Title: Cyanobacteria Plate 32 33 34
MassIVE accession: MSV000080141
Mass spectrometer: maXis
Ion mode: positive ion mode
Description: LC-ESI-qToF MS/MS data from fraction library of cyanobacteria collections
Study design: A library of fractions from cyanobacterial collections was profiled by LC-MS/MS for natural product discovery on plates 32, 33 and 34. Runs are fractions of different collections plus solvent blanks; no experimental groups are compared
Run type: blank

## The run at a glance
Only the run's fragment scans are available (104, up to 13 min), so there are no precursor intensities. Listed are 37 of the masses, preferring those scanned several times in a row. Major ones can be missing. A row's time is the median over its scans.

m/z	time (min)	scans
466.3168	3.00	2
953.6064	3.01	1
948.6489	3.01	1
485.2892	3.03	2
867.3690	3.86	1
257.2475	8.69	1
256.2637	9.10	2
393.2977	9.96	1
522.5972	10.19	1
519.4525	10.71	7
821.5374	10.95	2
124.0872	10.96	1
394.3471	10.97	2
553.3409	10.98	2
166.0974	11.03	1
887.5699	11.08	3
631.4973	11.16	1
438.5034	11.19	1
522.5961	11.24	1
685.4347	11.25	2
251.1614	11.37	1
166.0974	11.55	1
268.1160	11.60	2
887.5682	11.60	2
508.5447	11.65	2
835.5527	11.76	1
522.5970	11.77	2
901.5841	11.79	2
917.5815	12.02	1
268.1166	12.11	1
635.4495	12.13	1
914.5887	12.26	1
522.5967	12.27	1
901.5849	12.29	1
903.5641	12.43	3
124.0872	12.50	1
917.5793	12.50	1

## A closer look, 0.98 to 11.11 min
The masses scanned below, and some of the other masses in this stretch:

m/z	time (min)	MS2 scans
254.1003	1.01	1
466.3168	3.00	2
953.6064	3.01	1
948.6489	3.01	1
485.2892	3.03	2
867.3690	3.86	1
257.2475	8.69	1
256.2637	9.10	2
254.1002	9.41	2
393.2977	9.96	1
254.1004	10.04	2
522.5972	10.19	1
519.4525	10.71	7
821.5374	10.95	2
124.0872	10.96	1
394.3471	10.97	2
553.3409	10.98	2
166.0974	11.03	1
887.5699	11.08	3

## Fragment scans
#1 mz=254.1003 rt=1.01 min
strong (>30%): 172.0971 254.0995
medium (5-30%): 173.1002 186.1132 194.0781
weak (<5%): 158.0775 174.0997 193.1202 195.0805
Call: Likely formula C10H17NO5 ([M+Na]+, ion C10H17NNaO5+). Confidence 0.91. Likely class: Carboxylic acids and derivatives.
Ranked candidates for C10H17NO5 [M+Na]+:
- 2-[acetyl(2-acetyloxyethyl)amino]ethyl acetate, CC(=O)OCCN(CCOC(C)=O)C(C)=O: 42%
- (2-acetamido-3-acetyloxybutyl) acetate, CC(=O)NC(COC(C)=O)C(C)OC(C)=O: 4%
- CC(=O)OCC(COC(C)=O)N(C)C(C)=O (in silico): 3%
- something else: 51%
Fragment ions:
- 172.0971 = C8H14NO3+ (loss of C2H3NaO2)
- 186.1132 = C9H16NO3+ (loss of CHNaO2)
- 194.0781 = C8H13NNaO3+ (loss of C2H4O2)
- 254.0995 = C10H17NNaO5+ (precursor)

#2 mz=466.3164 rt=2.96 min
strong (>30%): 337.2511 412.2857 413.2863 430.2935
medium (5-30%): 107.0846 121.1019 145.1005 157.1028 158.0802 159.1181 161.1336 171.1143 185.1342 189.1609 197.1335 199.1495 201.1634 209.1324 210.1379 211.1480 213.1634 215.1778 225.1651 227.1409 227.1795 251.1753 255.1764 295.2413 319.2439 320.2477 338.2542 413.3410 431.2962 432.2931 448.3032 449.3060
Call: Level 2: glycocholic acid | C26H43NO6 | [M+H]+ | C1C(O)C2C(CC(O)C3(C)C(C(C)CCC(=O)NCC(=O)O)CCC23)C2(C)CCC(O)CC12.
Fragment ions:
- 158.0802 = C7H12NO3+ from *C(C)CCC(=O)NCC(=O)O
- 197.1335 = C15H17+
- 201.1634 = C15H21+
- 209.1324 = C16H17+
- 211.1480 = C16H19+
- 213.1634 = C16H21+
- 225.1651 = C17H21+
- 227.1795 = C17H23+
- 319.2439 = C24H31+
- 337.2511 = C24H33O+
- 412.2857 = C26H38NO3+ (loss of 3 H2O)
- 430.2935 = C26H40NO4+ (loss of 2 H2O)
- 448.3032 = C26H42NO5+ (loss of H2O)

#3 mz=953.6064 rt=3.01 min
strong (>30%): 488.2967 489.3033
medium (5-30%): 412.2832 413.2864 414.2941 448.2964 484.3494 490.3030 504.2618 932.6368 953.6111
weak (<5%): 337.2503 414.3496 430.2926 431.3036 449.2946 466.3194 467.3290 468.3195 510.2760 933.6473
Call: Elutes with scan 2, and together they fit one molecule, C26H43NO6, as [M+H]+ there and [2M+Na]+ here. So this ion is probably C52H86N2NaO12+.
Fragment ions:
- 484.3494 = C23H50NO9+
- 953.6111 = C52H86N2NaO12+ (precursor)

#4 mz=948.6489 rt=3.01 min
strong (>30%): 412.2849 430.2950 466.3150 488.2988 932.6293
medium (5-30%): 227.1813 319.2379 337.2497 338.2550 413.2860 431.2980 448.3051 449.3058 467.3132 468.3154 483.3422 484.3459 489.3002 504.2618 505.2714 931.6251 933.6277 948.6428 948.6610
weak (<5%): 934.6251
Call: Comes out with scan 2, and the two masses fit one molecule, C26H43NO6, as [M+H]+ there and [2M+NH4]+ here. So this ion is probably C52H90N3O12+.
Fragment ions:
- 319.2379 = C19H31N2O2+
- 337.2497 = C19H33N2O3+
- 338.2550 = C16H36NO6+
- 412.2849 = C26H38NO3+
- 430.2950 = C26H40NO4+
- 448.3051 = C26H42NO5+
- 483.3422 = C26H47N2O6+
- 931.6251 = C52H87N2O12+ (loss of NH3)
- 932.6293 = C52H88N2O12+•
- 933.6277 = C51H87N3O12+•
- 948.6428 = C52H90N3O12+ (precursor)
- 948.6610 = C52H90N3O12+ (precursor)

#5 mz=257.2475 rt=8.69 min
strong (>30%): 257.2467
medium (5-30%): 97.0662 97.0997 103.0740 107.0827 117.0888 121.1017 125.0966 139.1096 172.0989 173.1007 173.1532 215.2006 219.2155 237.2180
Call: The ion is C16H33O2+.

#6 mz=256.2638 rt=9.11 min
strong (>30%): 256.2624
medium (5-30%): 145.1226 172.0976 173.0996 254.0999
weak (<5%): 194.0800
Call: Tentative composition C16H34NO+.

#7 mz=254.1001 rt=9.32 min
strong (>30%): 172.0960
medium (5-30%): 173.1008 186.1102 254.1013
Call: Likely formula C10H17NO5 ([M+Na]+, ion C10H17NNaO5+). Confidence 0.91. Likely class: Carboxylic acids and derivatives.
Ranked candidates for C10H17NO5 [M+Na]+:
- 2-[acetyl(2-acetyloxyethyl)amino]ethyl acetate, CC(=O)OCCN(CCOC(C)=O)C(C)=O: 42%
- (2-acetamido-3-acetyloxybutyl) acetate, CC(=O)NC(COC(C)=O)C(C)OC(C)=O: 4%
- CC(=O)OCC(COC(C)=O)N(C)C(C)=O (in silico): 3%
- something else: 51%
Fragment ions:
- 172.0960 = C8H14NO3+ (loss of C2H3NaO2)
- 254.1013 = C10H17NNaO5+ (precursor)

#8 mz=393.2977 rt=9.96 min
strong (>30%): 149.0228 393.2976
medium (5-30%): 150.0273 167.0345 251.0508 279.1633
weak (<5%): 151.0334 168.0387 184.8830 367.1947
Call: Likely formula C22H42O4 ([M+Na]+, ion C22H42NaO4+).

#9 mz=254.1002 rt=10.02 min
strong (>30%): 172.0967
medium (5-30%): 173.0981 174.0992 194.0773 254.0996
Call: Likely formula C10H17NO5 ([M+Na]+, ion C10H17NNaO5+). This scan alone may not settle the call. Confidence 0.71.
Ranked candidates for C10H17NO5 [M+Na]+:
- 2-[acetyl(2-acetyloxyethyl)amino]ethyl acetate, CC(=O)OCCN(CCOC(C)=O)C(C)=O: 28%
- CC(=O)OC1CN2CCC(O)C2C(O)C1O: 5%
- (2-acetamido-3-acetyloxy-2-methylpropyl) acetate, CC(=O)NC(C)(COC(C)=O)COC(C)=O: 4%
- CC(=O)OC1CCN2CC(O)C(O)C(O)C12: 3%
- something else: 60%
Fragment ions:
- 172.0967 = C8H14NO3+ (loss of C2H3NaO2)
- 194.0773 = C8H13NNaO3+ (loss of C2H4O2)
- 254.0996 = C10H17NNaO5+ (precursor)

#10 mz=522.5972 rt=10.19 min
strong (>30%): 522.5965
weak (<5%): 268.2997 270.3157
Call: Tentative composition C36H76N+. This scan alone may not settle the call. Confidence 0.75.
Fragment ions:
- 268.2997 = C18H38N+
- 270.3157 = C18H40N+
- 522.5965 = C36H76N+ (precursor)

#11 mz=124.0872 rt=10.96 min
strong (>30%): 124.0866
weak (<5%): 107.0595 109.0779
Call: Likely formula C6H9N3 ([M+H]+, ion C6H10N3+).

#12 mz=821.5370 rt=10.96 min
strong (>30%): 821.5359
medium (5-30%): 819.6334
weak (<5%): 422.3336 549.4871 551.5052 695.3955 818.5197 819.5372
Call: Tentative composition C46H77O12+. This ion alone may not settle the call.

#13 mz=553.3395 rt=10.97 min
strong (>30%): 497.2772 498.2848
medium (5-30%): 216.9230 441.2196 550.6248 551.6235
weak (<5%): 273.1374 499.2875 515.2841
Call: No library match. Candidate ion formulas, none certain: C30H49O9+ 0.11. Precursor loses C4H8 to 497.2772.

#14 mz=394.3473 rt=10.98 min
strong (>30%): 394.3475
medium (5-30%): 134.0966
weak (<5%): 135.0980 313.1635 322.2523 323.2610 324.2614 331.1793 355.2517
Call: [M+H]+ of C28H43N; best candidate, uncertain: DODPA, CC(C)(C)CC(C)(C)c1ccc(Nc2ccc(C(C)(C)CC(C)(C)C)cc2)cc1. Confidence 0.70. Likely class: Benzene and substituted derivatives.
Ranked candidates for C28H43N [M+H]+:
- DODPA, CC(C)(C)CC(C)(C)c1ccc(Nc2ccc(C(C)(C)CC(C)(C)C)cc2)cc1: 70%
- CCCCCC(C)(C)c1ccc(Nc2ccc(C(C)(C)CCCCC)cc2)cc1: 12%
- CCC(C)(C)C(C)(C)c1ccc(Nc2ccc(C(C)(C)C(C)(C)CC)cc2)cc1: 4%
- something else: 14%
Fragment ions:
- 134.0966 = C9H12N+
- 322.2523 = C23H32N+ (loss of C5H12)
- 323.2610 = C23H33N+•
- 394.3475 = C28H44N+ (precursor)

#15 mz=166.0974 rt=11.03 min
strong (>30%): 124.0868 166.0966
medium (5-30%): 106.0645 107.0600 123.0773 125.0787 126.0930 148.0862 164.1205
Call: Likely formula C8H11N3O ([M+H]+, ion C8H12N3O+). Confidence 0.94. Likely class: Organonitrogen compounds.
Ranked candidates for C8H11N3O [M+H]+:
- N-(4,6-dimethylpyrimidin-2-yl)acetamide, CC(=O)Nc1nc(C)cc(C)n1: 5%
- N-(2,5-dimethylpyrimidin-4-yl)acetamide, CC(=O)Nc1nc(C)ncc1C (in silico): 5%
- something else: 90%
Fragment ions:
- 106.0645 = C7H8N+ (loss of CH4N2O)
- 107.0600 = C6H7N2+ (loss of C2H5NO)
- 124.0868 = C6H10N3+ (loss of C2H2O)
- 148.0862 = C8H10N3+ (loss of H2O)
- 166.0966 = C8H12N3O+ (precursor)

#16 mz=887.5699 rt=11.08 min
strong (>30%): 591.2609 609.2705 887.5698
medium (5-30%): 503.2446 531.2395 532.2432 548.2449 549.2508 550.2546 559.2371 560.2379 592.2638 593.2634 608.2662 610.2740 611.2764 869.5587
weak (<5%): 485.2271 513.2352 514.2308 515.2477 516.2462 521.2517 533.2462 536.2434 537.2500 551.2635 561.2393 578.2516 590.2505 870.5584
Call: Tentative composition C55H75N4O6+. This scan alone may not settle the call. Confidence 0.81.
Ranked candidates for C55H74N4O6 [M+H]+:
- Bacteriochlorophyll B, CC=C1c2cc3[nH]c4c(c3C)C(=O)C(C(=O)OC)c4c3nc(cc4[nH]c(cc(n2)C1C)c(C(C)=O)c4C)C(C)C3CCC(=O)OCC=C(C)CCCC(C)CCCC(C)CCCC(C)C: 15%
- something else: 85%
Fragment ions:
- 531.2395 = C33H31N4O3+
- 548.2449 = C35H34NO5+
- 549.2508 = C33H33N4O4+
- 559.2371 = C34H31N4O4+
- 560.2379 = C34H32N4O4+•
- 591.2609 = C35H35N4O5+
- 608.2662 = C35H36N4O6+•
- 609.2705 = C35H37N4O6+
- 869.5587 = C55H73N4O5+ (loss of H2O)
- 887.5698 = C55H75N4O6+ (precursor)

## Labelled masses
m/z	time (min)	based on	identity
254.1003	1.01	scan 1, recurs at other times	probably C10H17NO5 [M+Na]+ (perhaps background, or a peak's tail)
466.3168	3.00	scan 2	putatively glycocholic acid, C26H43NO6 [M+H]+
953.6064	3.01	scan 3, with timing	probably [2M+Na]+ of the molecule that gives 466.3168 (putatively glycocholic acid)
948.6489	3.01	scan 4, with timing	probably [2M+NH4]+ of the molecule that gives 466.3168 (putatively glycocholic acid)
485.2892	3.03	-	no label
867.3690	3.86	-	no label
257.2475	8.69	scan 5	probably C16H33O2+
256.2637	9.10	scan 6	tentatively C16H34NO+
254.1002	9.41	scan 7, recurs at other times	probably C10H17NO5 [M+Na]+ (perhaps background, or a peak's tail)
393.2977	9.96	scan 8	probably C22H42O4 [M+Na]+
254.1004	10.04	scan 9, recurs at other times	probably C10H17NO5 [M+Na]+ (perhaps background, or a peak's tail)
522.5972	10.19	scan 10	tentatively C36H76N+
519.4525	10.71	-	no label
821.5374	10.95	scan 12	tentatively C46H77O12+
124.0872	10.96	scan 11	probably C6H9N3 [M+H]+
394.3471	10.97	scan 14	tentatively DODPA, C28H43N [M+H]+, usually a lab contaminant
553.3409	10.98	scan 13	no label
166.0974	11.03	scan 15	probably C8H11N3O [M+H]+
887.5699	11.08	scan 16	tentatively C55H75N4O6+

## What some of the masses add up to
- At 3.00 min, 3 masses probably come from one molecule, putatively glycocholic acid (C26H43NO6): 466.3168 [M+H]+, 953.6064 [2M+Na]+ and 948.6489 [2M+NH4]+.